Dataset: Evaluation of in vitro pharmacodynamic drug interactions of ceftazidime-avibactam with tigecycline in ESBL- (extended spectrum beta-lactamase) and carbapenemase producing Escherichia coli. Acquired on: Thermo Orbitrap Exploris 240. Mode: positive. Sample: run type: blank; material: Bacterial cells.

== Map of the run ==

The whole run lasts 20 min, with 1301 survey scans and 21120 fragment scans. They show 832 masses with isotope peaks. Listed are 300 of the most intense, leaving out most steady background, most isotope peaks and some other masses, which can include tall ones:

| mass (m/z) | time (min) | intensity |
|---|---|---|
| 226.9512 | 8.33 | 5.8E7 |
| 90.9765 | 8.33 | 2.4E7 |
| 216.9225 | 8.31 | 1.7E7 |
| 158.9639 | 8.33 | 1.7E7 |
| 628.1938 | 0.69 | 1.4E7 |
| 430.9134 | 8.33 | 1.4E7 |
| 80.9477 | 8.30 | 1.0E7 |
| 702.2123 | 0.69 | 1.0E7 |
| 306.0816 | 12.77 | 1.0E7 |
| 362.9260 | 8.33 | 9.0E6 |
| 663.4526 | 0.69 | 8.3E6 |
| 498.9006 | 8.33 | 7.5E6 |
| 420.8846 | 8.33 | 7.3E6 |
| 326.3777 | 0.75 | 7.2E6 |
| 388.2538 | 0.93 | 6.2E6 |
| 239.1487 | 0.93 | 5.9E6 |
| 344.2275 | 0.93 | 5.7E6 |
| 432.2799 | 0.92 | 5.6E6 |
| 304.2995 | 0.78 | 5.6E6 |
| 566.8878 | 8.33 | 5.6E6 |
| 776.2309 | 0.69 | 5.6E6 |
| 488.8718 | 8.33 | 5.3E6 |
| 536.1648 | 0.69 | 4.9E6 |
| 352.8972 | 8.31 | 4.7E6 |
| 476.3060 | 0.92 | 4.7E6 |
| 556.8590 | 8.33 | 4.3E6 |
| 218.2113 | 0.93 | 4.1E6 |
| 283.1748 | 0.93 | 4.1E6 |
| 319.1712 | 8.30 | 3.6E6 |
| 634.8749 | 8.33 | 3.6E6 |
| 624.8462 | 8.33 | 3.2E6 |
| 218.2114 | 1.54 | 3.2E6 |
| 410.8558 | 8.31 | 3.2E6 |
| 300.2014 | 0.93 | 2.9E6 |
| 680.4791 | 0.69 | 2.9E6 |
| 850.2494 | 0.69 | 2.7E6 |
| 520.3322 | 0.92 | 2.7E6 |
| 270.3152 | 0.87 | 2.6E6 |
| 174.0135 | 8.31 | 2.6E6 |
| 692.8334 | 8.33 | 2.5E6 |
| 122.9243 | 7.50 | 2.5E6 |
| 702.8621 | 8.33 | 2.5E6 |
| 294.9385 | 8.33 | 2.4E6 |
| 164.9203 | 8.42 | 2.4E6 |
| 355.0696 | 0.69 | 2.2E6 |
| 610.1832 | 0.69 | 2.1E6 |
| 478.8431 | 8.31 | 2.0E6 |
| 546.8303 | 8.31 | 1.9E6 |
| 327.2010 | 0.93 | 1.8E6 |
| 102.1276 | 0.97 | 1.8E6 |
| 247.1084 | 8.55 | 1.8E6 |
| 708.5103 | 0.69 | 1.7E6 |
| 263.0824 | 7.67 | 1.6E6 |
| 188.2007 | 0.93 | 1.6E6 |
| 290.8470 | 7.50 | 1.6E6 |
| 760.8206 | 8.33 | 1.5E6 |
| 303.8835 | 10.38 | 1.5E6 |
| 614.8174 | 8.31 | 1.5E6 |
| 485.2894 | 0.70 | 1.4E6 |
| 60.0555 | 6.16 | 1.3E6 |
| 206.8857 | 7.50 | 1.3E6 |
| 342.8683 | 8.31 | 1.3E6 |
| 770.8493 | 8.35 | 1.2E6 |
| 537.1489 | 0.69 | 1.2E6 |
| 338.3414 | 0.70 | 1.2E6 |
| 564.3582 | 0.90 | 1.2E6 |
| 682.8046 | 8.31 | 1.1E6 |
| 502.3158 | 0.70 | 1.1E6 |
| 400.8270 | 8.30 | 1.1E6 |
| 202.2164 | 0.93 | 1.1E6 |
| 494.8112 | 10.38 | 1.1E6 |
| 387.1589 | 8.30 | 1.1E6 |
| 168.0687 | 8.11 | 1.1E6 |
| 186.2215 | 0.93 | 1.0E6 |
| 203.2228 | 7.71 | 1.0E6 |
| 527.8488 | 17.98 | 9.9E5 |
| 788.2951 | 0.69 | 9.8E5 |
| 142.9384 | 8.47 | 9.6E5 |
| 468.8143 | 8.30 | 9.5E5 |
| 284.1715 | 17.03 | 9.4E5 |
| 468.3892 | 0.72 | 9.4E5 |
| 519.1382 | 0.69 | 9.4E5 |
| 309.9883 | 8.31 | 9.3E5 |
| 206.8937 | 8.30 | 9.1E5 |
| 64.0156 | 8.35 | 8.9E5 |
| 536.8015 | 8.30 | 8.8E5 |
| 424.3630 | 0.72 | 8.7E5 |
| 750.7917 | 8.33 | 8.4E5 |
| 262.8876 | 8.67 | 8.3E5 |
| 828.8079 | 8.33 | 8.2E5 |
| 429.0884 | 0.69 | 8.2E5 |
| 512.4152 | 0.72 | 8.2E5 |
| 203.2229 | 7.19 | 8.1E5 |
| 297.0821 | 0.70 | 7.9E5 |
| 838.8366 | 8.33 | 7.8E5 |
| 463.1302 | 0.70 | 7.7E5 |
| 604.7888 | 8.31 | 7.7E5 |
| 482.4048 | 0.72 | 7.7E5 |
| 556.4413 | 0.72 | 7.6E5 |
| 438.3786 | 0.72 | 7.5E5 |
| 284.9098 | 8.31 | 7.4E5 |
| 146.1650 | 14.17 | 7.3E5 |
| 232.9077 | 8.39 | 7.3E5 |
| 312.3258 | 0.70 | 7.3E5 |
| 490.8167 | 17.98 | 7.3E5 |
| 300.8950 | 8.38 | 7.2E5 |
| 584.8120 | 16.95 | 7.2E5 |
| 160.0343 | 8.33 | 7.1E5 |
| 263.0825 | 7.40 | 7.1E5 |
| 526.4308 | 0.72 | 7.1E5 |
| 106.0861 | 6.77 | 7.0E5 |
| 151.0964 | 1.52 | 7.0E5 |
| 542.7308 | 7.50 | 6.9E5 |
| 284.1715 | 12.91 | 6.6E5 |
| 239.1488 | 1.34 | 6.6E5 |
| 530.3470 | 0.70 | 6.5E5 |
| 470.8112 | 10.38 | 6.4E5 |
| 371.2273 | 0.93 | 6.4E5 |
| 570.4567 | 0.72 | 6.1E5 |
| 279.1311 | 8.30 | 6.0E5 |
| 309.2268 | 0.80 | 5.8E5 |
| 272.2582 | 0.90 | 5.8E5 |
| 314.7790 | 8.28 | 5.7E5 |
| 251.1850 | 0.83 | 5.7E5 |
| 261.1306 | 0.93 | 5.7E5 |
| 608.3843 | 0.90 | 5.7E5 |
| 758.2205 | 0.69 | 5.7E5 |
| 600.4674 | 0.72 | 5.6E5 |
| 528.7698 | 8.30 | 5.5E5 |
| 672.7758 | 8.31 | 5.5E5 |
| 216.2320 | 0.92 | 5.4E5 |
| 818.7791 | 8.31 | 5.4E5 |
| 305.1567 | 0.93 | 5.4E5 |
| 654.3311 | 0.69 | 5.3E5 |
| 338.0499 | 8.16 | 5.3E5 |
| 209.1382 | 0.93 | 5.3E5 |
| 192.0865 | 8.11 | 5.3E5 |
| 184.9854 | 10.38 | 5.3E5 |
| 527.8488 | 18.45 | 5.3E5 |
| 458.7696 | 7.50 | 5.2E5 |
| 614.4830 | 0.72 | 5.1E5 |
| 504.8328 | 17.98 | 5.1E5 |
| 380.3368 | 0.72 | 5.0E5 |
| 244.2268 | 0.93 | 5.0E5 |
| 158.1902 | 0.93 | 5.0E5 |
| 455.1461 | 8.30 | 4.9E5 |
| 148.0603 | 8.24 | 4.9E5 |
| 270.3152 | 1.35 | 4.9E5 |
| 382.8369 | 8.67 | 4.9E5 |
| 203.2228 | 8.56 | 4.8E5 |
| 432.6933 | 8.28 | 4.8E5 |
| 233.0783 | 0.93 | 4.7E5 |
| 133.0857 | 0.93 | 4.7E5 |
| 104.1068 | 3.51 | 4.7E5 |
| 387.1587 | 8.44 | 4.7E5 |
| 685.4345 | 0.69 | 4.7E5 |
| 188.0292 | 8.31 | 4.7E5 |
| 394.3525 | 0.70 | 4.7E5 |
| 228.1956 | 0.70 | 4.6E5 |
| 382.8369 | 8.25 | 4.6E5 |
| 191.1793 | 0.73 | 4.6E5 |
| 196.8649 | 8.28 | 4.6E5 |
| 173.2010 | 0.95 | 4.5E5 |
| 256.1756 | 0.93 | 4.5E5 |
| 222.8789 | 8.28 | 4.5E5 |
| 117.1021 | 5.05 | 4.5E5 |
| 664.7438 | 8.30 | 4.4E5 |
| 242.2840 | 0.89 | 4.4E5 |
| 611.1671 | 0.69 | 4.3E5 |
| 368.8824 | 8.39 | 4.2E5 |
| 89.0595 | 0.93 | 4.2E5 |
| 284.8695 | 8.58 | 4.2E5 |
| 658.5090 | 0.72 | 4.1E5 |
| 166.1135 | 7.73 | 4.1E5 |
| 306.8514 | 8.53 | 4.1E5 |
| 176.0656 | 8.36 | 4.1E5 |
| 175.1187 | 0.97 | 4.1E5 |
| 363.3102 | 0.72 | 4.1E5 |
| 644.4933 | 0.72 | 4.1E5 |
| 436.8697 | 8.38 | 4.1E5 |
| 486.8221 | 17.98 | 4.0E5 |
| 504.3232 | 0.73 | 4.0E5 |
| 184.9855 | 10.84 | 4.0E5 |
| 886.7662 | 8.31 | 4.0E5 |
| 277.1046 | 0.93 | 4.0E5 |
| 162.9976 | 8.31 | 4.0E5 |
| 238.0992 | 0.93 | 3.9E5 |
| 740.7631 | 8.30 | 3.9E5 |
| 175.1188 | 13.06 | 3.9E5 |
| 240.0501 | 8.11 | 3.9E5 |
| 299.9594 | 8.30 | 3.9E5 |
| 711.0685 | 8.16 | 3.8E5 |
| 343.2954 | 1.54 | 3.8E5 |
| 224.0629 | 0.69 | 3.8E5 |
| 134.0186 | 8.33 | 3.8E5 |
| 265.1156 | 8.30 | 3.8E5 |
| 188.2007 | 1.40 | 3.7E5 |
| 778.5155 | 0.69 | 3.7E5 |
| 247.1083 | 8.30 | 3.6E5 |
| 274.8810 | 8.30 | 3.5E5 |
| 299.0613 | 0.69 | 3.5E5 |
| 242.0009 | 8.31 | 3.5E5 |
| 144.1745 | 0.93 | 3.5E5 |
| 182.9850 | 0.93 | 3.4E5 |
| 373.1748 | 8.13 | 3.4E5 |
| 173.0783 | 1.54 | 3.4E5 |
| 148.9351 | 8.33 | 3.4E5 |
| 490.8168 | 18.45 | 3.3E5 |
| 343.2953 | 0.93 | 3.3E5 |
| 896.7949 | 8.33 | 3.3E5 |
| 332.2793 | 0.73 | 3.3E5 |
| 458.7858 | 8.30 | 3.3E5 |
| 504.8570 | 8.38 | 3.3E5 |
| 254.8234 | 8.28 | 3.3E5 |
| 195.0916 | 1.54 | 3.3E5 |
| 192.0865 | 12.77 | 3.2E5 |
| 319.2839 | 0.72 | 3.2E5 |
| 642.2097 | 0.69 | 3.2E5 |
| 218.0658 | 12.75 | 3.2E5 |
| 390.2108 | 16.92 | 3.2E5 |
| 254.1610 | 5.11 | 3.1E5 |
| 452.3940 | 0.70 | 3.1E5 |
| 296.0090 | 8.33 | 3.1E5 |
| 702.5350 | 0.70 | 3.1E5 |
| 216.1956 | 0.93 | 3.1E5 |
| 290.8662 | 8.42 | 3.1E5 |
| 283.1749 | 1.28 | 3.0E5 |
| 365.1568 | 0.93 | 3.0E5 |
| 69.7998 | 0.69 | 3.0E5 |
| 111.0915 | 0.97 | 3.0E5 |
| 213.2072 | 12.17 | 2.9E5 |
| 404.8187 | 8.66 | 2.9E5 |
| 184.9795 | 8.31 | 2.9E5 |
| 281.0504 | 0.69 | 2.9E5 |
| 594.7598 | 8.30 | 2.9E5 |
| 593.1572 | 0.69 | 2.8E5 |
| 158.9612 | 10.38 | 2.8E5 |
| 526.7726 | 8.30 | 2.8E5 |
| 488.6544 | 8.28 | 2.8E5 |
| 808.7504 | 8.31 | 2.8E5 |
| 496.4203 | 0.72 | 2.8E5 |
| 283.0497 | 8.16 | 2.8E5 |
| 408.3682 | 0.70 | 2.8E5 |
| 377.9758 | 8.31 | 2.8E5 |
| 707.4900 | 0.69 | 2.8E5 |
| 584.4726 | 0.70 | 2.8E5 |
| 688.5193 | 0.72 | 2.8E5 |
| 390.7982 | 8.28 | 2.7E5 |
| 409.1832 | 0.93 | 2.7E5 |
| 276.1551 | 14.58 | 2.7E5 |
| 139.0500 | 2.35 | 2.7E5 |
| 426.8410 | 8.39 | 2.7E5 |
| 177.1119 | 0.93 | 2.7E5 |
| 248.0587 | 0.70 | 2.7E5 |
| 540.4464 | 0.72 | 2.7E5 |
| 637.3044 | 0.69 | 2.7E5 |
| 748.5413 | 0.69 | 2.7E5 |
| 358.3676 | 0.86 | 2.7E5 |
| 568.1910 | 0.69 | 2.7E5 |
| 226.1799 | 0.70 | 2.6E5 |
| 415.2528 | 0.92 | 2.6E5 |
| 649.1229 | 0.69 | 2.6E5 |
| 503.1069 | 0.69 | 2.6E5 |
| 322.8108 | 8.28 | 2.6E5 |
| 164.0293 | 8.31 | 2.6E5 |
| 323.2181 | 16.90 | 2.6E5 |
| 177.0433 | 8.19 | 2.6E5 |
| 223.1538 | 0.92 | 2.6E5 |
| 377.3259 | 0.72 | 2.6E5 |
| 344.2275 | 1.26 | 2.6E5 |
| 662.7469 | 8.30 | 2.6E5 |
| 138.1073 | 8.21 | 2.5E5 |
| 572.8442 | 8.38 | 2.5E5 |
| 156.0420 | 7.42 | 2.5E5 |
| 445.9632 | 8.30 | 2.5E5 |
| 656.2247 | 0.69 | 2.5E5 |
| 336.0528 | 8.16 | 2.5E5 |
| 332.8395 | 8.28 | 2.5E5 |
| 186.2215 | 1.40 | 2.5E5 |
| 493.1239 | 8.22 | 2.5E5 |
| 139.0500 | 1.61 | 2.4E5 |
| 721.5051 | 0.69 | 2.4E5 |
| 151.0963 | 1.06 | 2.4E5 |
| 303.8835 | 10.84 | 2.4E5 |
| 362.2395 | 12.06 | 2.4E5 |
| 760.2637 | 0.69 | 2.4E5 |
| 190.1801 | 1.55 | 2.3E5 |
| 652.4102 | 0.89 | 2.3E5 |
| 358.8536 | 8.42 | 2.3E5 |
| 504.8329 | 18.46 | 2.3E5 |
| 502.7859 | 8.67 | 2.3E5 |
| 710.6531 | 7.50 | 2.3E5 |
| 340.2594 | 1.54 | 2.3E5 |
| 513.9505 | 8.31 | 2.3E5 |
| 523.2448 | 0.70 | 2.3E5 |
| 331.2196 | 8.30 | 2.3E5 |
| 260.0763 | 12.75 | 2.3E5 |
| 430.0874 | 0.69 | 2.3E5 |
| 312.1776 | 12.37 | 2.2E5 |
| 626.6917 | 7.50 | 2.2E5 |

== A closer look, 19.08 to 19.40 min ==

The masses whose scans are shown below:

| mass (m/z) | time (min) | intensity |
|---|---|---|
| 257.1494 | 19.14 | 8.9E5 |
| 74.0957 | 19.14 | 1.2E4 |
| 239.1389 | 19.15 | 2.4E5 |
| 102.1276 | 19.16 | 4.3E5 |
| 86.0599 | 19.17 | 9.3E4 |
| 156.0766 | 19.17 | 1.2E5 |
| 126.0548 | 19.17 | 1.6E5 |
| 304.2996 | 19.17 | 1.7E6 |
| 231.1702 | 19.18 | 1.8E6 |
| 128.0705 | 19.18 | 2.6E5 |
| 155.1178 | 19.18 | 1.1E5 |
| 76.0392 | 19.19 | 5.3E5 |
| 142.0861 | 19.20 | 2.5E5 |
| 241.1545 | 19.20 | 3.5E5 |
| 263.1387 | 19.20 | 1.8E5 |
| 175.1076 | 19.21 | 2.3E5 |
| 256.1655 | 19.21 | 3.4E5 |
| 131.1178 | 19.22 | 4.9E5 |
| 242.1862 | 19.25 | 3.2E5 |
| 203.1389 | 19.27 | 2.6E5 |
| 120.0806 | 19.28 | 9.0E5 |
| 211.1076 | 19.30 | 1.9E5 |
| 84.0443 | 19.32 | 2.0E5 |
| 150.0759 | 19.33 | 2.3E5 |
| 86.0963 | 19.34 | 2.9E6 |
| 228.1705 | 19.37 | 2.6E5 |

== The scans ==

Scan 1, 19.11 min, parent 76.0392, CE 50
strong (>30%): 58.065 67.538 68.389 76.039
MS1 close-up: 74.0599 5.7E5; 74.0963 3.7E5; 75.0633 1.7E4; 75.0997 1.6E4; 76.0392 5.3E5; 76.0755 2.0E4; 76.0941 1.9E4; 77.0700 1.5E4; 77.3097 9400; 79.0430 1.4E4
Ion formula probably C2H6NO2+. A better scan would help confirm this. Much of the strong signal is not assigned to this ion.

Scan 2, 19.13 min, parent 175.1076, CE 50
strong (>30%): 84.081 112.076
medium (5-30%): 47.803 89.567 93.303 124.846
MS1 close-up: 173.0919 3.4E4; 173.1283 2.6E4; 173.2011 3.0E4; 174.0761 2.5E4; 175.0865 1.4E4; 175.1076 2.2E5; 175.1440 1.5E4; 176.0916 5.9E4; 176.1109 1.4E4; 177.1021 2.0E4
Composition C7H15N2O3+; not identified further. Likely class: Carboxylic acids and derivatives.
Fragment ions:
m/z 84.081 C5H10N+ (loss of C2H5NO3)
m/z 112.076 C6H10NO+ (loss of CH5NO2)

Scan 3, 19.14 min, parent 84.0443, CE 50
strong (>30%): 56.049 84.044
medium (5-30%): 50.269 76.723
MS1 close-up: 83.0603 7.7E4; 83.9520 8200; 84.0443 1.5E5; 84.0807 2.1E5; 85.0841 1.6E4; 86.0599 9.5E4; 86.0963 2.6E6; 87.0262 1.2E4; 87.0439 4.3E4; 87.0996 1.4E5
Composition C4H6NO+; not identified further. A better scan would help confirm this. The spectrum may be mixed.
Fragment ions:
m/z 56.049 C3H6N+ (loss of CO)
m/z 84.044 precursor

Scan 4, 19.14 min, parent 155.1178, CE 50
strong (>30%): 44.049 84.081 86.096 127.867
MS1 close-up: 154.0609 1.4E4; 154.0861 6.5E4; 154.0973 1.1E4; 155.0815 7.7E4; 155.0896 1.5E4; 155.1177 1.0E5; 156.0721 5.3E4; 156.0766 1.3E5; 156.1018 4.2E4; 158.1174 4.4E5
Composition C8H15N2O+; not identified further.
Fragment ions:
m/z 44.049 C2H6N+
m/z 84.081 C5H10N+ (loss of C3H5NO)
m/z 86.096 C5H12N+ (loss of C3H3NO)

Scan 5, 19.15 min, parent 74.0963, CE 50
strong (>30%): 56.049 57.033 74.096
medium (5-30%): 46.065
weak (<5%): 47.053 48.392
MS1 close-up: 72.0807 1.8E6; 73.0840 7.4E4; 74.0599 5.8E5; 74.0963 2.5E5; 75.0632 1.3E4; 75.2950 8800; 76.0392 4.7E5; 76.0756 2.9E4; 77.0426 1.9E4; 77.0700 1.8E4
Ion formula probably C4H12N+. The spectrum may be mixed.

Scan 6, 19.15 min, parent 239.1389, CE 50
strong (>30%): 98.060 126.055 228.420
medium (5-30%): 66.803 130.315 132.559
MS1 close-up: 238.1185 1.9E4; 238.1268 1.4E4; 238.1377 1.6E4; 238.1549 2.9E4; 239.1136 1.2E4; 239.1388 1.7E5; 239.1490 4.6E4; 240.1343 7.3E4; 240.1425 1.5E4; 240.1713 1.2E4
C12H19N2O3+; most likely C12H18N2O3 as [M+H]+. No structure assigned. Much of the strong signal is not assigned to this ion.

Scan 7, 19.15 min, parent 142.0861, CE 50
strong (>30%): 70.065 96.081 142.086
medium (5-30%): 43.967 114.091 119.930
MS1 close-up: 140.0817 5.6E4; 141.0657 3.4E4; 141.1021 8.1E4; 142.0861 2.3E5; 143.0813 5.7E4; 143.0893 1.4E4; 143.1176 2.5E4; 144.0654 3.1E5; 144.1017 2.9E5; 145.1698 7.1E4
Composition C7H12NO2+; not identified further.
Candidates for C7H11NO2 [M+H]+, with the chance of each:
CC1OC(=O)C2CCCN12 (0.18)
other (0.82)
Fragment ions:
m/z 70.065 C4H8N+ (loss of C3H4O2)
m/z 96.081 C6H10N+ (loss of CH2O2)
m/z 114.091 C6H12NO+ (loss of CO)
m/z 142.086 precursor

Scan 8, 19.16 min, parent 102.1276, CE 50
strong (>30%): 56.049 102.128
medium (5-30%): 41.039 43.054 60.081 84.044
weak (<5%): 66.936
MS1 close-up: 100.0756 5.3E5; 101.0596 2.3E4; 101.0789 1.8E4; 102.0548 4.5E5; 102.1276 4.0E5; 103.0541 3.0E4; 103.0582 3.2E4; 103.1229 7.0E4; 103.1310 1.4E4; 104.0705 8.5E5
C6H16N+; most likely C6H15N as [M+H]+. No structure assigned. The spectrum may be mixed.

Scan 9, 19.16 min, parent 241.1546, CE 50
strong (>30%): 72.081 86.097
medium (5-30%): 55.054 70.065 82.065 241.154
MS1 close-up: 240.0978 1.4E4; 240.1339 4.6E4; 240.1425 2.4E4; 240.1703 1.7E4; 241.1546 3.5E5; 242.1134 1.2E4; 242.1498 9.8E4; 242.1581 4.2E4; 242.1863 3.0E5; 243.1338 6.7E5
Composition C12H21N2O3+; not identified further. Likely class: Carboxylic acids and derivatives.
Fragment ions:
m/z 55.054 C4H7+
m/z 70.065 C4H8N+
m/z 72.081 C4H10N+
m/z 82.065 C5H8N+
m/z 86.097 C5H12N+
m/z 241.154 precursor

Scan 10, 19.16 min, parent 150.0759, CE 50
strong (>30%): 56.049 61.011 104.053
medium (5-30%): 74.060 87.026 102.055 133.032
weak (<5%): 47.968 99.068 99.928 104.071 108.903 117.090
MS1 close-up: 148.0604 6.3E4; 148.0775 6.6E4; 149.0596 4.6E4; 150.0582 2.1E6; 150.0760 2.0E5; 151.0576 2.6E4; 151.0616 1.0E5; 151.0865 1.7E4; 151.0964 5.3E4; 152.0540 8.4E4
C5H12NO4+; most likely C5H11NO4 as [M+H]+. No structure assigned. Much of the strong signal is not assigned to this ion. The spectrum may be mixed.

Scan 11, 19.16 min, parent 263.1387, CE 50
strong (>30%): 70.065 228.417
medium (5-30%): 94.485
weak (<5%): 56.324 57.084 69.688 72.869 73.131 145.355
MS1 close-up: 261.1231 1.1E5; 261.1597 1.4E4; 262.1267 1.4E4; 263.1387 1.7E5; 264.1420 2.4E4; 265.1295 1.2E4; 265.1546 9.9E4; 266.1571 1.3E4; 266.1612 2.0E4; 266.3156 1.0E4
Composition C14H19N2O3+; not identified further. A better scan would help confirm this. Much of the strong signal is not assigned to this ion.

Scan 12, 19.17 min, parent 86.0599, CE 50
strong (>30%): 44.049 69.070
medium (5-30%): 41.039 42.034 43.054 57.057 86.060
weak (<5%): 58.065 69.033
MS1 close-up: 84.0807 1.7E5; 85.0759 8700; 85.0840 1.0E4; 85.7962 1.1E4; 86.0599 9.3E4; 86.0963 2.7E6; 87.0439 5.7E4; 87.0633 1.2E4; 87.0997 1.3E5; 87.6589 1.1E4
C4H8NO+; most likely C4H7NO as [M+H]+. No structure assigned. The spectrum may be mixed.
Candidates for C4H7NO [M+H]+, with the chance of each:
pyrrolidin-3-one, O=C1CCNC1 (0.10)
2-methylazetidin-3-one, CC1NCC1=O (0.03)
other (0.87)
Fragment ions:
m/z 41.039 C3H5+ (loss of CH3NO)
m/z 42.034 C2H4N+ (loss of C2H4O)
m/z 43.054 C3H7+ (loss of HNCO)
m/z 44.049 C2H6N+ (loss of C2H2O)
m/z 69.033 C4H5O+ (loss of NH3)
m/z 86.060 precursor

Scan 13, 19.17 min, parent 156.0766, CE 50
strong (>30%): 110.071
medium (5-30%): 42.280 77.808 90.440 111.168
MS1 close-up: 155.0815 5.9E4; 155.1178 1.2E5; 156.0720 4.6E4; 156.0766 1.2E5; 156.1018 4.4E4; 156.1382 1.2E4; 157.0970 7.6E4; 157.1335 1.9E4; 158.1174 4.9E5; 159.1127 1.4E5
C6H10N3O2+; most likely C6H9N3O2 as [M+H]+. No structure assigned. A better scan would help confirm this.
Candidates for C6H9N3O2 [M+H]+, with the chance of each:
histidine, NC(Cc1c[nH]cn1)C(=O)O (0.33)
other (0.67)
Fragment ions:
m/z 110.071 C5H8N3+ (loss of CH2O2)

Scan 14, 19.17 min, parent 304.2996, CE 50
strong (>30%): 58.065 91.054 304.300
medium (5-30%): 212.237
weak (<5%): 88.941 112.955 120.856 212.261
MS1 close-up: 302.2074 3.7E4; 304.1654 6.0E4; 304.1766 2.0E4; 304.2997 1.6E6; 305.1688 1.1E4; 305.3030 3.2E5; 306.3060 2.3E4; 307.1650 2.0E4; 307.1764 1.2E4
Composition C21H38N+; not identified further.
Fragment ions:
m/z 58.065 C3H8N+
m/z 91.054 C7H7+
m/z 212.237 C14H30N+ (loss of C7H8)
m/z 304.300 precursor

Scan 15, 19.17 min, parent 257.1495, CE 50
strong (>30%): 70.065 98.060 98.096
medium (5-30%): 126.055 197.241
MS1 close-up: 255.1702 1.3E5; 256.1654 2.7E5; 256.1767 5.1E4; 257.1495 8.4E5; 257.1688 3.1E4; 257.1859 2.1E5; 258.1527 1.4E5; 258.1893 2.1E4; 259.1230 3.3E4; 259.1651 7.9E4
C12H21N2O4+; most likely C12H20N2O4 as [M+H]+. No structure assigned.
Fragment ions:
m/z 70.065 C4H8N+
m/z 98.060 C5H8NO+
m/z 98.096 C6H12N+
m/z 126.055 C6H8NO2+

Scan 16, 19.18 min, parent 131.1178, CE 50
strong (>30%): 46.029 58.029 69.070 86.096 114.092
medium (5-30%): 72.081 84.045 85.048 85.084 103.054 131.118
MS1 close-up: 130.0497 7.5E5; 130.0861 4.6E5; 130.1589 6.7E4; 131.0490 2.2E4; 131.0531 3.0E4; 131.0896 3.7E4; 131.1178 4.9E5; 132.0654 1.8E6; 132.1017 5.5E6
C6H15N2O+; most likely C6H14N2O as [M+H]+. No structure assigned. Likely class: Carboxylic acids and derivatives.
Candidates for C6H14N2O [M+H]+, with the chance of each:
N-(5-aminopentyl)formamide, NCCCCCNC=O (0.45)
other (0.55)
Fragment ions:
m/z 46.029 CH4NO+ (loss of C5H11N)
m/z 58.029 C2H4NO+ (loss of C4H11N)
m/z 69.070 C5H9+ (loss of CH6N2O)
m/z 72.081 C4H10N+ (loss of C2H5NO)
m/z 86.096 C5H12N+ (loss of CH3NO)
m/z 114.092 C6H12NO+ (loss of NH3)
m/z 131.118 precursor

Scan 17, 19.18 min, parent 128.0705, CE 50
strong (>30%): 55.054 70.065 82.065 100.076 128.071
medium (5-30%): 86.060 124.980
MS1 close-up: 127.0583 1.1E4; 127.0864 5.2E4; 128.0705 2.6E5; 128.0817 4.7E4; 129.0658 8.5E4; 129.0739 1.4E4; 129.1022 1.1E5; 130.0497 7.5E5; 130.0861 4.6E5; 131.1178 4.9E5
Composition C6H10NO2+; not identified further.
Candidates for C6H9NO2 [M+H]+, with the chance of each:
5,6,7,7a-tetrahydro-3H-pyrrolo[1,2-c][1,3]oxazol-1-one, O=C1OCN2CCCC12 (0.21)
other (0.79)
Fragment ions:
m/z 55.054 C4H7+ (loss of C2H3NO2)
m/z 70.065 C4H8N+ (loss of C2H2O2)
m/z 82.065 C5H8N+ (loss of CH2O2)
m/z 86.060 C4H8NO+ (loss of C2H2O)
m/z 100.076 C5H10NO+ (loss of CO)
m/z 128.071 precursor

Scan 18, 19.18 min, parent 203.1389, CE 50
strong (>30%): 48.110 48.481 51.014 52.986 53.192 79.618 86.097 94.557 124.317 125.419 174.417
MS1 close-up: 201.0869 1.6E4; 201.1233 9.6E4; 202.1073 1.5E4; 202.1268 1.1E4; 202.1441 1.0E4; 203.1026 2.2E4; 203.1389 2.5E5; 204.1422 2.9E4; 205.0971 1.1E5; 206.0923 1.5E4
Composition C9H19N2O3+; not identified further. A better scan would help confirm this. Much of the strong signal is not assigned to this ion.

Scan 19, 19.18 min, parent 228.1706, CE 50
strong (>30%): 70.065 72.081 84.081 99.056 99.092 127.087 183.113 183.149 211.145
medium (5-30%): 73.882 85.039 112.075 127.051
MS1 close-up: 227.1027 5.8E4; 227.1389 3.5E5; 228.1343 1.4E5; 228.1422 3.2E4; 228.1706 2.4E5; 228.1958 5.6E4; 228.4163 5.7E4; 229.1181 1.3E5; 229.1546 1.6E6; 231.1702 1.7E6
Composition C11H22N3O2+; not identified further.
Fragment ions:
m/z 70.065 C4H8N+
m/z 72.081 C4H10N+
m/z 84.081 C5H10N+
m/z 85.039 C3H5N2O+
m/z 99.056 C4H7N2O+
m/z 99.092 C5H11N2+
m/z 112.075 C6H10NO+
m/z 127.051 C5H7N2O2+
m/z 127.087 C6H11N2O+
m/z 183.113 C9H15N2O2+ (loss of C2H7N)
m/z 183.149 C10H19N2O+ (loss of CH3NO)
m/z 211.145 C11H19N2O2+ (loss of NH3)

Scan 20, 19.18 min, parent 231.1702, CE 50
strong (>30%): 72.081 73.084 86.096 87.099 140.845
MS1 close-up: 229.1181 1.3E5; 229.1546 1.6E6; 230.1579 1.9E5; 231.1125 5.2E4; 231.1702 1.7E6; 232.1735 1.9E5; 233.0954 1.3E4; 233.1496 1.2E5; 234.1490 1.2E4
Composition C11H23N2O3+; not identified further.
Fragment ions:
m/z 72.081 C4H10N+
m/z 86.096 C5H12N+

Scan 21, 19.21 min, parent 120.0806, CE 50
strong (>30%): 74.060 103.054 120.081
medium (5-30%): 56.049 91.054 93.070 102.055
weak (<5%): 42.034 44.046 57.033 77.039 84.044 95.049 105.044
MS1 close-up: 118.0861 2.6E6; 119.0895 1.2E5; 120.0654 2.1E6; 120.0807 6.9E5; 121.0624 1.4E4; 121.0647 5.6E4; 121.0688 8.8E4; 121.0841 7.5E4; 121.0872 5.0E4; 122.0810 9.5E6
Composition C8H10N+; not identified further. Possibly formed in the source.
Fragment ions:
m/z 56.049 C3H6N+ (loss of C5H4)
m/z 77.039 C6H5+ (loss of C2H5N)
m/z 91.054 C7H7+ (loss of CH3N)
m/z 93.070 C7H9+ (loss of HCN)
m/z 103.054 C8H7+ (loss of NH3)
m/z 120.081 precursor

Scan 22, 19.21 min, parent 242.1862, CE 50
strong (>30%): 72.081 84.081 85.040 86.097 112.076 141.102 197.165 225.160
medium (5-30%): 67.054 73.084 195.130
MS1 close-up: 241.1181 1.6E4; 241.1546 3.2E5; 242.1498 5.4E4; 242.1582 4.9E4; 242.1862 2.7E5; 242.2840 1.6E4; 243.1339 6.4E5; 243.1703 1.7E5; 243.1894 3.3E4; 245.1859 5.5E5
Composition C12H24N3O2+; not identified further.
Fragment ions:
m/z 67.054 C5H7+
m/z 72.081 C4H10N+
m/z 84.081 C5H10N+
m/z 85.040 C3H5N2O+
m/z 86.097 C5H12N+
m/z 112.076 C6H10NO+
m/z 141.102 C7H13N2O+
m/z 197.165 C11H21N2O+ (loss of CH3NO)
m/z 225.160 C12H21N2O2+ (loss of NH3)

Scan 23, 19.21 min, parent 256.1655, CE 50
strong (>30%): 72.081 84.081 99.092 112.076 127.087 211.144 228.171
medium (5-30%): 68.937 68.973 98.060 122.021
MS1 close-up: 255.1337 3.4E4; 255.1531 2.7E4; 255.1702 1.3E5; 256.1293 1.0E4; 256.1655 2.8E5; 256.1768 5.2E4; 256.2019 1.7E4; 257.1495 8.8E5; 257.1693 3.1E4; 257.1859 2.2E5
Composition C12H22N3O3+; not identified further. Likely class: Carboxylic acids and derivatives.
Fragment ions:
m/z 72.081 C4H10N+
m/z 84.081 C5H10N+
m/z 98.060 C5H8NO+
m/z 99.092 C5H11N2+
m/z 112.076 C6H10NO+
m/z 127.087 C6H11N2O+
m/z 211.144 C11H19N2O2+ (loss of CH3NO)
m/z 228.171 C11H22N3O2+ (loss of CO)

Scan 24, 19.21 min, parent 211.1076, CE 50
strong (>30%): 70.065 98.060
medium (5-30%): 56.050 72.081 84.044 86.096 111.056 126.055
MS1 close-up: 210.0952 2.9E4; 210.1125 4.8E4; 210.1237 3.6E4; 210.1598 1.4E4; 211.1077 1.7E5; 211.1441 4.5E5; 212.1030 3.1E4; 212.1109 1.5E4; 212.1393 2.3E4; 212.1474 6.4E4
Composition C10H15N2O3+; not identified further.
Candidates for C10H14N2O3 [M+H]+, with the chance of each:
Cyclic-Pro-hyp, O=C1C2CC(O)CN2C(=O)C2CCCN12 (0.10)
other (0.90)
Fragment ions:
m/z 56.050 C3H6N+
m/z 70.065 C4H8N+
m/z 72.081 C4H10N+
m/z 84.044 C4H6NO+
m/z 86.096 C5H12N+
m/z 98.060 C5H8NO+
m/z 111.056 C5H7N2O+
m/z 126.055 C6H8NO2+ (loss of C4H7NO)

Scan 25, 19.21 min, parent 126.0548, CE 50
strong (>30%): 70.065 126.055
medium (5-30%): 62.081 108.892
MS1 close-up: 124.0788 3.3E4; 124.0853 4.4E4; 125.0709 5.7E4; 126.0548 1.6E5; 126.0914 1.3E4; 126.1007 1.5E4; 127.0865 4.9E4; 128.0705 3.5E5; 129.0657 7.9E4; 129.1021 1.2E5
Composition C6H8NO2+; not identified further.
Fragment ions:
m/z 70.065 C4H8N+ (loss of C2O2)
m/z 126.055 precursor

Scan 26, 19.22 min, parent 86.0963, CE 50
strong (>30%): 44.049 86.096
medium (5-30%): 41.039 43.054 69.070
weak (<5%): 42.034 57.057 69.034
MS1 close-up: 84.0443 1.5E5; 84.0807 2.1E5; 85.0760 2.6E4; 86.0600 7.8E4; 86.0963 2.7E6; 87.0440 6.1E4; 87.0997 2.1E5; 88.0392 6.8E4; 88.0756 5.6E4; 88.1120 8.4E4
Composition C5H12N+; not identified further. Possibly formed in the source.
Fragment ions:
m/z 41.039 C3H5+ (loss of C2H7N)
m/z 42.034 C2H4N+ (loss of C3H8)
m/z 43.054 C3H7+ (loss of C2H5N)
m/z 44.049 C2H6N+ (loss of C3H6)
m/z 69.070 C5H9+ (loss of NH3)
m/z 86.096 precursor

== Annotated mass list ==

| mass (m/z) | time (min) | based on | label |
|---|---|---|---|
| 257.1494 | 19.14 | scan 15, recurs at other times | probably C12H20N2O4 [M+H]+ (perhaps background, or a peak's tail) |
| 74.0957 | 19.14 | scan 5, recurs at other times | tentatively C4H12N+ (the spectrum may be mixed) (perhaps background, or a peak's tail) |
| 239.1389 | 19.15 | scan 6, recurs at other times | probably C12H18N2O3 [M+H]+ (the spectrum may be mixed) (perhaps background, or a peak's tail) |
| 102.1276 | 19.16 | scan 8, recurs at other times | probably C6H15N [M+H]+ (the spectrum may be mixed) (perhaps background, or a peak's tail) |
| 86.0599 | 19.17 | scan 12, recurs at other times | probably C4H7NO [M+H]+ (the spectrum may be mixed) (perhaps background, or a peak's tail) |
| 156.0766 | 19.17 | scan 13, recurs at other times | probably C6H9N3O2 [M+H]+ (perhaps background, or a peak's tail) |
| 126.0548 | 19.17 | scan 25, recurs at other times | C6H8NO2+ (perhaps background, or a peak's tail) |
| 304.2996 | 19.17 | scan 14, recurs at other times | C21H38N+ (perhaps background, or a peak's tail) |
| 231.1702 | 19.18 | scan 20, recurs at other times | C11H23N2O3+ (perhaps background, or a peak's tail) |
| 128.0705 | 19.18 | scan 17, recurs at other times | C6H10NO2+ (perhaps background, or a peak's tail) |
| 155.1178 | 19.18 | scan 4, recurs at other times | C8H15N2O+ (perhaps background, or a peak's tail) |
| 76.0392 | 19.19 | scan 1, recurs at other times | tentatively C2H6NO2+ (the spectrum may be mixed) (perhaps background, or a peak's tail) |
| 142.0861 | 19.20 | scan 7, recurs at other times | C7H12NO2+ (perhaps background, or a peak's tail) |
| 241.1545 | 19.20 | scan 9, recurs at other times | C12H21N2O3+ (perhaps background, or a peak's tail) |
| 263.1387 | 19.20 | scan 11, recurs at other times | probably C14H19N2O3+ (the spectrum may be mixed) (perhaps background, or a peak's tail) |
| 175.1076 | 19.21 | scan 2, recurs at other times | C7H15N2O3+ (perhaps background, or a peak's tail) |
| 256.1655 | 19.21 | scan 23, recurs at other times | C12H22N3O3+ (perhaps background, or a peak's tail) |
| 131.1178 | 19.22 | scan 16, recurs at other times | probably C6H14N2O [M+H]+ (perhaps background, or a peak's tail) |
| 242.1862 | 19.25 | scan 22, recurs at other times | C12H24N3O2+ (perhaps background, or a peak's tail) |
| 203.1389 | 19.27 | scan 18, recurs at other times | probably C9H19N2O3+ (the spectrum may be mixed) (perhaps background, or a peak's tail) |
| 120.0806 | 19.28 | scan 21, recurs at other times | C8H10N+ (perhaps background, or a peak's tail) |
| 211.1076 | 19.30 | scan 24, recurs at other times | C10H15N2O3+ (perhaps background, or a peak's tail) |
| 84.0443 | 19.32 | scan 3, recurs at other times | probably C4H6NO+ (the spectrum may be mixed) (perhaps background, or a peak's tail) |
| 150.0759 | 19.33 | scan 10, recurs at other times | probably C5H11NO4 [M+H]+ (the spectrum may be mixed) (perhaps background, or a peak's tail) |
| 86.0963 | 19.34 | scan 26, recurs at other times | C5H12N+ (perhaps background, or a peak's tail) |
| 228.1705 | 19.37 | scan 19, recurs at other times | C11H22N3O2+ (perhaps background, or a peak's tail) |